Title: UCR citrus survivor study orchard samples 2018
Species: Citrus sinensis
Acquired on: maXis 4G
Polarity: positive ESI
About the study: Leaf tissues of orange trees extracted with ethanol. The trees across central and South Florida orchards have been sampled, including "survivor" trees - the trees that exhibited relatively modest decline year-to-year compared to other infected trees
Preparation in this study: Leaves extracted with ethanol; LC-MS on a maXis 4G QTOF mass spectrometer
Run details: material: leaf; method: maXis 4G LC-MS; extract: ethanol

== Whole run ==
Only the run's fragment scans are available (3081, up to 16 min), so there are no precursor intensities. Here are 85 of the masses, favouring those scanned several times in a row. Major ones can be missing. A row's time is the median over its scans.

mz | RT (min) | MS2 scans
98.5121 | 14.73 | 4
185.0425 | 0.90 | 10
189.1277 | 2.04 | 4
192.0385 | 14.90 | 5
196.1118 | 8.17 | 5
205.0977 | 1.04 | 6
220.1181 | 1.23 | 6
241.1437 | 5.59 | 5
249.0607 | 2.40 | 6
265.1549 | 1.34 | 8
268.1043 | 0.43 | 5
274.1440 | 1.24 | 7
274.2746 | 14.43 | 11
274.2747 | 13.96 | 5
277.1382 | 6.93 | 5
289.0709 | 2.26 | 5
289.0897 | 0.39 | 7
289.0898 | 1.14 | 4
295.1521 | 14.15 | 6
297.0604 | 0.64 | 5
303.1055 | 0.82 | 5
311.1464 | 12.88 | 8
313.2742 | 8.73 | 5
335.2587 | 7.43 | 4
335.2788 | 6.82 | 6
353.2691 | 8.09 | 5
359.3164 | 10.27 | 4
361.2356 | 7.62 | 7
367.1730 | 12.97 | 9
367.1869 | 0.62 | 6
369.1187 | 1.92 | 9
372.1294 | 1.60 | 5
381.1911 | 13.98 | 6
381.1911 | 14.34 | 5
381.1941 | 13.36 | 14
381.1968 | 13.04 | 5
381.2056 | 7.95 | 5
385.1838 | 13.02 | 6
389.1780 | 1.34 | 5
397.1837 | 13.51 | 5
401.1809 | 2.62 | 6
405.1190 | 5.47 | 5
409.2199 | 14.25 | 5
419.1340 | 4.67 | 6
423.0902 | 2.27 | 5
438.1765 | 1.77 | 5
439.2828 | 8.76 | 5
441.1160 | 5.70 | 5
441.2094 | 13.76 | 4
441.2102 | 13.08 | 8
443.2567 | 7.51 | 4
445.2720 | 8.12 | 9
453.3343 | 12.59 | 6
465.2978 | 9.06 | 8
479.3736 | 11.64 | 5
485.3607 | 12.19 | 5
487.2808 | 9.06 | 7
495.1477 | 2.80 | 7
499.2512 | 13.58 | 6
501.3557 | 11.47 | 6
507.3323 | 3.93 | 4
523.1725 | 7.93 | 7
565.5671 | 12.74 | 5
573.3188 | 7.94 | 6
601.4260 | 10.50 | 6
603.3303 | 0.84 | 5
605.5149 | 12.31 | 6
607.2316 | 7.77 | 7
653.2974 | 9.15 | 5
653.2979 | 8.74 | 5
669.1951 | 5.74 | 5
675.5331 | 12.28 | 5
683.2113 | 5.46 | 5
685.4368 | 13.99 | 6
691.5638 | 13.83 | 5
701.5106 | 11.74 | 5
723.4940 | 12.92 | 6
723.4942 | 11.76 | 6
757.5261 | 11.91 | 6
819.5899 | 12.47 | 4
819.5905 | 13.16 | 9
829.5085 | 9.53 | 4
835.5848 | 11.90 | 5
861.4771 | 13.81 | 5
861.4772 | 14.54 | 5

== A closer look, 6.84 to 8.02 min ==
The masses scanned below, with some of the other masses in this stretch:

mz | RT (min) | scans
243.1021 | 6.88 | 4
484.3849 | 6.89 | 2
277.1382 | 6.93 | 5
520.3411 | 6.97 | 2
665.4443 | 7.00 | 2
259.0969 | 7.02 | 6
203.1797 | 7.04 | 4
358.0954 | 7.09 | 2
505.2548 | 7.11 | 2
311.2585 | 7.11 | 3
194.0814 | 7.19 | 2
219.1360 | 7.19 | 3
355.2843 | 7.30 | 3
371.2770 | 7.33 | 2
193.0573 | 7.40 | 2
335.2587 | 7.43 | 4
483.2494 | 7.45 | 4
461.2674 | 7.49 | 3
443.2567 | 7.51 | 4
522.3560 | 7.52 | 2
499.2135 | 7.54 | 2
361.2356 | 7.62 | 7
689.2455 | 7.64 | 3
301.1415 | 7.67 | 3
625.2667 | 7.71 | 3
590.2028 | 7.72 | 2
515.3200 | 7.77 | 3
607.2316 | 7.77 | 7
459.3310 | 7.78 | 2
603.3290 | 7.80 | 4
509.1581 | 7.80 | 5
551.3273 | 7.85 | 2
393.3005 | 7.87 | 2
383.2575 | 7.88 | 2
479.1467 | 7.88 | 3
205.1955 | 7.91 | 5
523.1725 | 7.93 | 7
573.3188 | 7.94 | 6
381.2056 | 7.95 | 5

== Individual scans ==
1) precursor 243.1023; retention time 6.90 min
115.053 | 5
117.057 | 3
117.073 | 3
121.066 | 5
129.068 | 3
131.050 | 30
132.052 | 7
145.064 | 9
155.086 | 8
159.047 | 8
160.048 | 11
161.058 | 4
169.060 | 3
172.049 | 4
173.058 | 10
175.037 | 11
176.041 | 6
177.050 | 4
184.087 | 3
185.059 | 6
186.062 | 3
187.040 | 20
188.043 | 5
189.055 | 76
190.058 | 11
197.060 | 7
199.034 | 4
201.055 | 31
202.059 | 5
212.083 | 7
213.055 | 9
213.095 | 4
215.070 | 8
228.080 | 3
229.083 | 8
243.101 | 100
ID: Composition C15H15O3+; not identified further. Confidence 1.00.
Assigned peaks:
- 131.050 C9H7O+
- 145.064 C10H9O+ (loss of C5H6O2)
- 155.086 C12H11+ (loss of C3H4O3)
- 185.059 C12H9O2+ (loss of C3H6O)
- 187.040 C11H7O3+ (loss of C4H8)
- 189.055 C11H9O3+ (loss of C4H6)
- 197.060 C13H9O2+ (loss of C2H6O)
- 201.055 C12H9O3+ (loss of C3H6)
- 213.055 C13H9O3+ (loss of C2H6)
- 215.070 C13H11O3+ (loss of C2H4)
- 243.101 C15H15O3+ (precursor)

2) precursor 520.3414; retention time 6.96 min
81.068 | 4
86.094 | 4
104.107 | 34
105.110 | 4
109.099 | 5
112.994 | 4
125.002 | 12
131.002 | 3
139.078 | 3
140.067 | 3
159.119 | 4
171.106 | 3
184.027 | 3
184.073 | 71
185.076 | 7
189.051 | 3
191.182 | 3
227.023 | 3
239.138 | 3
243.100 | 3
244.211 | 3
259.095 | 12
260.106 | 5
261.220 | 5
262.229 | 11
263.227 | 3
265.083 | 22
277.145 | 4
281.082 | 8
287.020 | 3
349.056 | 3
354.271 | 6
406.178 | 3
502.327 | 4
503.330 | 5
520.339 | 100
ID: lysophosphatidylcholine; LPC 18:2; C26H50NO7P; [M+H]+.
Assigned peaks:
- 104.107 C5H14NO+
- 184.073 C5H15NO4P+
- 259.095 C8H20O7P+
- 261.220 C18H29O+
- 265.083 C10H18O6P+
- 520.339 C26H51NO7P+ (precursor)

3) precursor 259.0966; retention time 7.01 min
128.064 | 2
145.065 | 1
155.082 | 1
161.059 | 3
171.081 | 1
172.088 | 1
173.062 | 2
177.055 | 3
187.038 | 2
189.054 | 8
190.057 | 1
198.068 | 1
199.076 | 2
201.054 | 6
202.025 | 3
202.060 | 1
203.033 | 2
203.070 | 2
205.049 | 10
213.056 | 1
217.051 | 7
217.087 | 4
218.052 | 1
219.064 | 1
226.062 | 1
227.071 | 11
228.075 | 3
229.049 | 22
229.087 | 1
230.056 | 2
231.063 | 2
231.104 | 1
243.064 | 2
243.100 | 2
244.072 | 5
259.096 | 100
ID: Composition C15H15O4+; not identified further. Possibly formed in the source. Confidence 1.00.
Assigned peaks:
- 145.065 C10H9O+
- 161.059 C10H9O2+ (loss of C5H6O2)
- 171.081 C12H11O+ (loss of C3H4O3)
- 177.055 C10H9O3+ (loss of C5H6O)
- 189.054 C11H9O3+ (loss of C4H6O)
- 199.076 C13H11O2+ (loss of C2H4O2)
- 201.054 C12H9O3+ (loss of C3H6O)
- 203.033 C11H7O4+ (loss of C4H8)
- 203.070 C12H11O3+ (loss of C3H4O)
- 205.049 C11H9O4+ (loss of C4H6)
- 227.071 C14H11O3+ (loss of CH4O)
- 229.049 C13H9O4+ (loss of C2H6)
- 229.087 C14H13O3+ (loss of CH2O)
- 243.064 C14H11O4+ (loss of CH4)
- 244.072 C14H12O4+•
- 259.096 C15H15O4+ (precursor)

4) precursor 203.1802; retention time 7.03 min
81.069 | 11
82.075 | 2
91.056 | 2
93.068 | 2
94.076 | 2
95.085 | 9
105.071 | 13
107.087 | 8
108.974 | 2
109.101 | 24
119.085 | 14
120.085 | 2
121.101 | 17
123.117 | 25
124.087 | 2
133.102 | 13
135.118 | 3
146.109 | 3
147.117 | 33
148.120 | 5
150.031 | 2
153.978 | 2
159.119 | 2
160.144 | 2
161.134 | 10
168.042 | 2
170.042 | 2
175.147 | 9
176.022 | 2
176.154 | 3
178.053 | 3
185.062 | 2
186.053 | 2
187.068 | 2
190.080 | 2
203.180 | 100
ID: Composition C15H23+; not identified further. Confidence 1.00.
Assigned peaks:
- 81.069 C6H9+
- 95.085 C7H11+
- 109.101 C8H13+ (loss of C7H10)
- 119.085 C9H11+ (loss of C6H12)
- 121.101 C9H13+ (loss of C6H10)
- 123.117 C9H15+ (loss of C6H8)
- 133.102 C10H13+ (loss of C5H10)
- 147.117 C11H15+ (loss of C4H8)
- 203.180 C15H23+ (precursor)

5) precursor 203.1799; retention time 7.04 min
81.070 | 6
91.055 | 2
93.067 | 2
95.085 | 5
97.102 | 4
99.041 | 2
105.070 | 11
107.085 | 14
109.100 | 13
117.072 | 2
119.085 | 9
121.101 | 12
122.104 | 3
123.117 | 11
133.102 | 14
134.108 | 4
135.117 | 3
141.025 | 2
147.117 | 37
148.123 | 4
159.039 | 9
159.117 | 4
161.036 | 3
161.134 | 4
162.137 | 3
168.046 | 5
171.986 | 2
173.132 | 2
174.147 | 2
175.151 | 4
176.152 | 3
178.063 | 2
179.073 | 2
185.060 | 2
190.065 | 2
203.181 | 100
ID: Composition C15H23+; not identified further. Confidence 1.00.
Assigned peaks:
- 81.070 C6H9+
- 91.055 C7H7+
- 95.085 C7H11+
- 97.102 C7H13+
- 105.070 C8H9+ (loss of C7H14)
- 107.085 C8H11+ (loss of C7H12)
- 119.085 C9H11+ (loss of C6H12)
- 121.101 C9H13+ (loss of C6H10)
- 123.117 C9H15+ (loss of C6H8)
- 135.117 C10H15+ (loss of C5H8)
- 147.117 C11H15+ (loss of C4H8)
- 159.117 C12H15+ (loss of C3H8)
- 173.132 C13H17+ (loss of C2H6)
- 203.181 C15H23+ (precursor)

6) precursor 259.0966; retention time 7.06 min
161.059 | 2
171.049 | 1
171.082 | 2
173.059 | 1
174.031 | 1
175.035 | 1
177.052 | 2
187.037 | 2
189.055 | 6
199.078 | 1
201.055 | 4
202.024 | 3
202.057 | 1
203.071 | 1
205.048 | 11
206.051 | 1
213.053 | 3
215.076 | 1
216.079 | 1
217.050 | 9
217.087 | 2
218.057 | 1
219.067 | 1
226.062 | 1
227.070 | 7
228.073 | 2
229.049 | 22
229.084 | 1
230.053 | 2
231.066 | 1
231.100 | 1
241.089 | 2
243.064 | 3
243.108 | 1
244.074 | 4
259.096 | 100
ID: Likely formula C15H14O4 ([M+H]+, ion C15H15O4+). Confidence 0.90.
Chance of each structure for C15H14O4 [M+H]+:
- Xanthoxyletin, COc1c2c(cc3oc(=O)ccc13)OC(C)(C)C=C2 0.24
- 5-Methoxyseselin, COc1cc2c(c3oc(=O)ccc13)C=CC(C)(C)O2 0.07
- other 0.69
Assigned peaks:
- 161.059 C10H9O2+ (loss of C5H6O2)
- 173.059 C11H9O2+ (loss of C4H6O2)
- 189.055 C11H9O3+ (loss of C4H6O)
- 201.055 C12H9O3+ (loss of C3H6O)
- 203.071 C12H11O3+ (loss of C3H4O)
- 217.050 C12H9O4+ (loss of C3H6)
- 227.070 C14H11O3+ (loss of CH4O)
- 229.049 C13H9O4+ (loss of C2H6)
- 231.066 C13H11O4+ (loss of C2H4)
- 243.064 C14H11O4+ (loss of CH4)
- 259.096 C15H15O4+ (precursor)

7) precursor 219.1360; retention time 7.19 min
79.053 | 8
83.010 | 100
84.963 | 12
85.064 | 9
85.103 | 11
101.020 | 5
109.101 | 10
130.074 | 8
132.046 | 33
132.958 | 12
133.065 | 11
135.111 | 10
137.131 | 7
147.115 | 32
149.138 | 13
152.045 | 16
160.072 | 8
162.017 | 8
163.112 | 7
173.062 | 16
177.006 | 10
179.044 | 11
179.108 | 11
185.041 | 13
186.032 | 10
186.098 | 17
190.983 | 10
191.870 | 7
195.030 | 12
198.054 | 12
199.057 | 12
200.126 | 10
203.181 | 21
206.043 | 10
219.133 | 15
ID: Best ion formula, uncertain: C12H20NaO2+. A better scan would help confirm this. Much of the strong signal is not assigned to this ion.

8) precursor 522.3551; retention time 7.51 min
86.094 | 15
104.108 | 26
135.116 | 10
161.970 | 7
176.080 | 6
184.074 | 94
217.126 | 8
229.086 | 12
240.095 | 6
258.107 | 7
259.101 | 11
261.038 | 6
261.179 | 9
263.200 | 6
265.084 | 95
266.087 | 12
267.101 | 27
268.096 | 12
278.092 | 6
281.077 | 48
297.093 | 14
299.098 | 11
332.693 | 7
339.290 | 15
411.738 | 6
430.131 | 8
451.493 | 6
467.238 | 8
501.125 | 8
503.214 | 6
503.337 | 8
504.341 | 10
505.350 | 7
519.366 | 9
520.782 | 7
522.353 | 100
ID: Level 3: LPC 18:1 | C26H52NO7P | [M+H]+. The chain is known only by its carbons and double bonds.
Assigned peaks:
- 104.108 C5H14NO+
- 184.074 C5H15NO4P+
- 229.086 C14H13O3+
- 263.200 C17H27O2+
- 265.084 C10H18O6P+
- 281.077 C10H18O7P+
- 339.290 C21H39O3+
- 522.353 C26H53NO7P+ (precursor)

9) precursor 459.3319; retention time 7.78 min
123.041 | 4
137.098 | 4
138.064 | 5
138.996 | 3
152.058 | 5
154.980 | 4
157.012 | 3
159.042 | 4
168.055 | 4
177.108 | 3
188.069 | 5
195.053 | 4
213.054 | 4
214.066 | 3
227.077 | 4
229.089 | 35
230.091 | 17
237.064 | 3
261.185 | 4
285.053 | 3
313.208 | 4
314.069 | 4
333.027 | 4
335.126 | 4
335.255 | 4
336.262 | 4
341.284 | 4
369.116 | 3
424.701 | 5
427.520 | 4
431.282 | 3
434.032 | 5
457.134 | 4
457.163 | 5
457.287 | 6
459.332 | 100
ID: Small ions: 168.055 C10H6N3+.

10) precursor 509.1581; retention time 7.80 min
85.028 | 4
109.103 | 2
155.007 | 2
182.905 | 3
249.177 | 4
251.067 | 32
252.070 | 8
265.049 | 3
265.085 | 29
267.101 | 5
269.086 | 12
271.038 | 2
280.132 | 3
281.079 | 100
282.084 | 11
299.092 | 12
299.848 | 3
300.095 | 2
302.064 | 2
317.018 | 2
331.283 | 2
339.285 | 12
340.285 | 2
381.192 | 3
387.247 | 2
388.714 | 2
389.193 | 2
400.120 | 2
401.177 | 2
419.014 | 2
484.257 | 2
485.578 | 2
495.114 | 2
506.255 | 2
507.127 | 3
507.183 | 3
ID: Likely metal adduct ion. Confidence 0.57.

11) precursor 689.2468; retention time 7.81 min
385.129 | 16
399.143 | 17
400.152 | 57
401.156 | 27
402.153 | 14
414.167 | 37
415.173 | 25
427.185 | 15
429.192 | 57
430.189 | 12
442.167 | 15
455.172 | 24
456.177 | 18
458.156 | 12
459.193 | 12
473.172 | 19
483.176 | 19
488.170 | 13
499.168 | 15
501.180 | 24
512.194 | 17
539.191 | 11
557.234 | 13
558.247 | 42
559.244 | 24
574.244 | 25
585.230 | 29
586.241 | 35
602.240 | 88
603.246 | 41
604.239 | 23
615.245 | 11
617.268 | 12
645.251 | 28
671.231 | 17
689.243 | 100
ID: Precursor loses C2H2O3 to 615.245.

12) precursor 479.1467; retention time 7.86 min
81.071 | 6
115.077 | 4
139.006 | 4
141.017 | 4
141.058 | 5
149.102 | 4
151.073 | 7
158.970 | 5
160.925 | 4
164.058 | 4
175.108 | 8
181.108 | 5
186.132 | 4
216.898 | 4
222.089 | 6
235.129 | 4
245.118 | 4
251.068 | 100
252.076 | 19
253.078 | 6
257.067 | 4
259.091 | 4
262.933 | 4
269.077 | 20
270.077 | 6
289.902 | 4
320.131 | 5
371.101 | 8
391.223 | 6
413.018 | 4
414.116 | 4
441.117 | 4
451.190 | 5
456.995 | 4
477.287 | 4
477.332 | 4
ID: Best ion formula, uncertain: C28H24NaO6+. Confidence 0.58. Class: Pyrans.
Assigned peaks:
- 151.073 C7H12NaO2+
- 245.118 C15H17O3+
- 251.068 C14H12NaO3+
- 252.076 C14H13NaO3+•
- 269.077 C14H14NaO4+

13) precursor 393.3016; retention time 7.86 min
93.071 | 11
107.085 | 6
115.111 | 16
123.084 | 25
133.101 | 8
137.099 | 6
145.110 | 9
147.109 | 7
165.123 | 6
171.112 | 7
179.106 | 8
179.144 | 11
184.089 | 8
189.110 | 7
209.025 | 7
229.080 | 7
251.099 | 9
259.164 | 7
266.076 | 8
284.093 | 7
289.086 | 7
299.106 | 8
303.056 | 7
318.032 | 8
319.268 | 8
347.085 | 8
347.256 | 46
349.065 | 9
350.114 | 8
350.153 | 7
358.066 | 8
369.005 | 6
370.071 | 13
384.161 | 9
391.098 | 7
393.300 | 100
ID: Best ion formula, uncertain: C24H41O4+. A better scan would help confirm this.

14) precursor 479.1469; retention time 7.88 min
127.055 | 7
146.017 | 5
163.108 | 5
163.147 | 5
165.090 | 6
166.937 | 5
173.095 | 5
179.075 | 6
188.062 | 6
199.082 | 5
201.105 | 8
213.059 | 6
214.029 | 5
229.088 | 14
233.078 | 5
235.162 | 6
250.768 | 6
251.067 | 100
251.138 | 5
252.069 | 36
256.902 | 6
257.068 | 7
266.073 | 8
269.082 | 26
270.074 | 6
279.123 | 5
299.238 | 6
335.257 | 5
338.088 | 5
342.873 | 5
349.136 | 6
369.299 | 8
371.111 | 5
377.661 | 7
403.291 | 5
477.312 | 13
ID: Best ion formula, uncertain: C28H24NaO6+. A better scan would help confirm this. Confidence 0.70.
Assigned peaks:
- 165.090 C10H13O2+
- 173.095 C12H13O+
- 233.078 C11H14NaO4+
- 251.067 C14H12NaO3+

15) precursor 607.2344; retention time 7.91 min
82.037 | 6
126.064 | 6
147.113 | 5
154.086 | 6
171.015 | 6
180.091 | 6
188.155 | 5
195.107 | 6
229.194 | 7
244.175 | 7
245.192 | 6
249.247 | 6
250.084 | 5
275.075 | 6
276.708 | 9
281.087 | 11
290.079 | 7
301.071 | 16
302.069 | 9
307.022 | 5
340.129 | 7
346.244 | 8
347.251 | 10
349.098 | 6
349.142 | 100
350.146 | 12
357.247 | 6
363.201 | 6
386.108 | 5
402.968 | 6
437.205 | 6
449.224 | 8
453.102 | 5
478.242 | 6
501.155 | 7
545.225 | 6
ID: Small ions: 154.086 C8H12NO2+, 147.113 C6H15N2O2+.

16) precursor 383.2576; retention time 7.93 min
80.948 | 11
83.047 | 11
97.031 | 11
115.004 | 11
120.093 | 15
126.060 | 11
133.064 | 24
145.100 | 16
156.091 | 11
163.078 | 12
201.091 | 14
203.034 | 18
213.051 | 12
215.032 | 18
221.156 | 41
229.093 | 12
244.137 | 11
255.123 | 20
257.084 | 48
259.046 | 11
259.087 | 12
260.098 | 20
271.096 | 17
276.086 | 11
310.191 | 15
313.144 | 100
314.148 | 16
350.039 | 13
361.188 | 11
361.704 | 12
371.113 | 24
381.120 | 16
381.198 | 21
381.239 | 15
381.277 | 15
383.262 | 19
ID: Best ion formula, uncertain: C25H35O3+. A better scan would help confirm this. Much of the strong signal is not assigned to this ion.

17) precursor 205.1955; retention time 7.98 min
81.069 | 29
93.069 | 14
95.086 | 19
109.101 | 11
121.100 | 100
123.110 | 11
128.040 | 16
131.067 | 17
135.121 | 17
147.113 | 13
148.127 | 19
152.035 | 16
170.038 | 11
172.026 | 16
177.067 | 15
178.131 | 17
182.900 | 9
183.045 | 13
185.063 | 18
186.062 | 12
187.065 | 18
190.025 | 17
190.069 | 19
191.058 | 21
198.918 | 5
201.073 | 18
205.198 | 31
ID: Best ion formula, uncertain: C15H25+. Much of the strong signal is not assigned to this ion.

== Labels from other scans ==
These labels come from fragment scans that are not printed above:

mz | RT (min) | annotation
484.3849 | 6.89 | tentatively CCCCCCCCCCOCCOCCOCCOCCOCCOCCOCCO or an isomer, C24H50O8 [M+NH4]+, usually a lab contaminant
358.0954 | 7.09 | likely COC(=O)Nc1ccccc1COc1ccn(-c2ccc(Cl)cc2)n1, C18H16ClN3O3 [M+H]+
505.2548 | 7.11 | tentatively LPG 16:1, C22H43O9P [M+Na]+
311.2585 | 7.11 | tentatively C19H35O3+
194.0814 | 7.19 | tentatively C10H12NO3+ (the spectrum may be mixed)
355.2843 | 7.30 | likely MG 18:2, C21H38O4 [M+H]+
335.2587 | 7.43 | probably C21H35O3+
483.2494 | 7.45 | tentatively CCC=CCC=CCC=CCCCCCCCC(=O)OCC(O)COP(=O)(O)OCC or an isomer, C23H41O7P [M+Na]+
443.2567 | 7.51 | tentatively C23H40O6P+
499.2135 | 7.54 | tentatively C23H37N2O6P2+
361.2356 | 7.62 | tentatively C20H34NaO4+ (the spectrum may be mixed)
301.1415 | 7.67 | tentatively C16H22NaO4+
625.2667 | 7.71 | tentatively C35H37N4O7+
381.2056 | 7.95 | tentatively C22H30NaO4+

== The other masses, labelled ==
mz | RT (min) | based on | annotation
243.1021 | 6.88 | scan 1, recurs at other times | C15H15O3+ (perhaps background, or a peak's tail)
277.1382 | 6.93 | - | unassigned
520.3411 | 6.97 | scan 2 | LPC 18:2, C26H50NO7P [M+H]+
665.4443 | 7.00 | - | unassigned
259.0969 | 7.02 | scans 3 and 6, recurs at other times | probably C15H14O4 [M+H]+ (perhaps background, or a peak's tail)
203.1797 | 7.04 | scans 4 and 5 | C15H23+
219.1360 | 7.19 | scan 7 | tentatively C12H20NaO2+ (the spectrum may be mixed)
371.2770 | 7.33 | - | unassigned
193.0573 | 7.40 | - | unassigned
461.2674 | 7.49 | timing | probably [M+H]+ of the molecule that gives 483.2494 (tentatively CCC=CCC=CCC=CCCCCCCCC(=O)OCC(O)COP(=O)(O)OCC or an isomer)
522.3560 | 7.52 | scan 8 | LPC 18:1, C26H52NO7P [M+H]+
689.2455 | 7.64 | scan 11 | unassigned
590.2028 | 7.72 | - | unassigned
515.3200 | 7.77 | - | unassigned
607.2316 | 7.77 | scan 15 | unassigned
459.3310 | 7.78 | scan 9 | unassigned
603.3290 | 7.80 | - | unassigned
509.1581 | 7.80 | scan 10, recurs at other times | probably a metal adduct ion (perhaps background, or a peak's tail)
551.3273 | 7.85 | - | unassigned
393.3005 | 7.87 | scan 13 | tentatively C24H41O4+
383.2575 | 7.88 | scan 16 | tentatively C25H35O3+ (the spectrum may be mixed)
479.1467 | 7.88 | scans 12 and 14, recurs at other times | tentatively C28H24NaO6+ (perhaps background, or a peak's tail)
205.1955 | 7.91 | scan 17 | tentatively C15H25+ (the spectrum may be mixed)
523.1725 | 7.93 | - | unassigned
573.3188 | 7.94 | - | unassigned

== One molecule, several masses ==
- At 7.45 min, 2 masses probably come from one molecule, tentatively CCC=CCC=CCC=CCCCCCCCC(=O)OCC(O)COP(=O)(O)OCC or an isomer (C23H41O7P): 483.2494 [M+Na]+ and 461.2674 [M+H]+.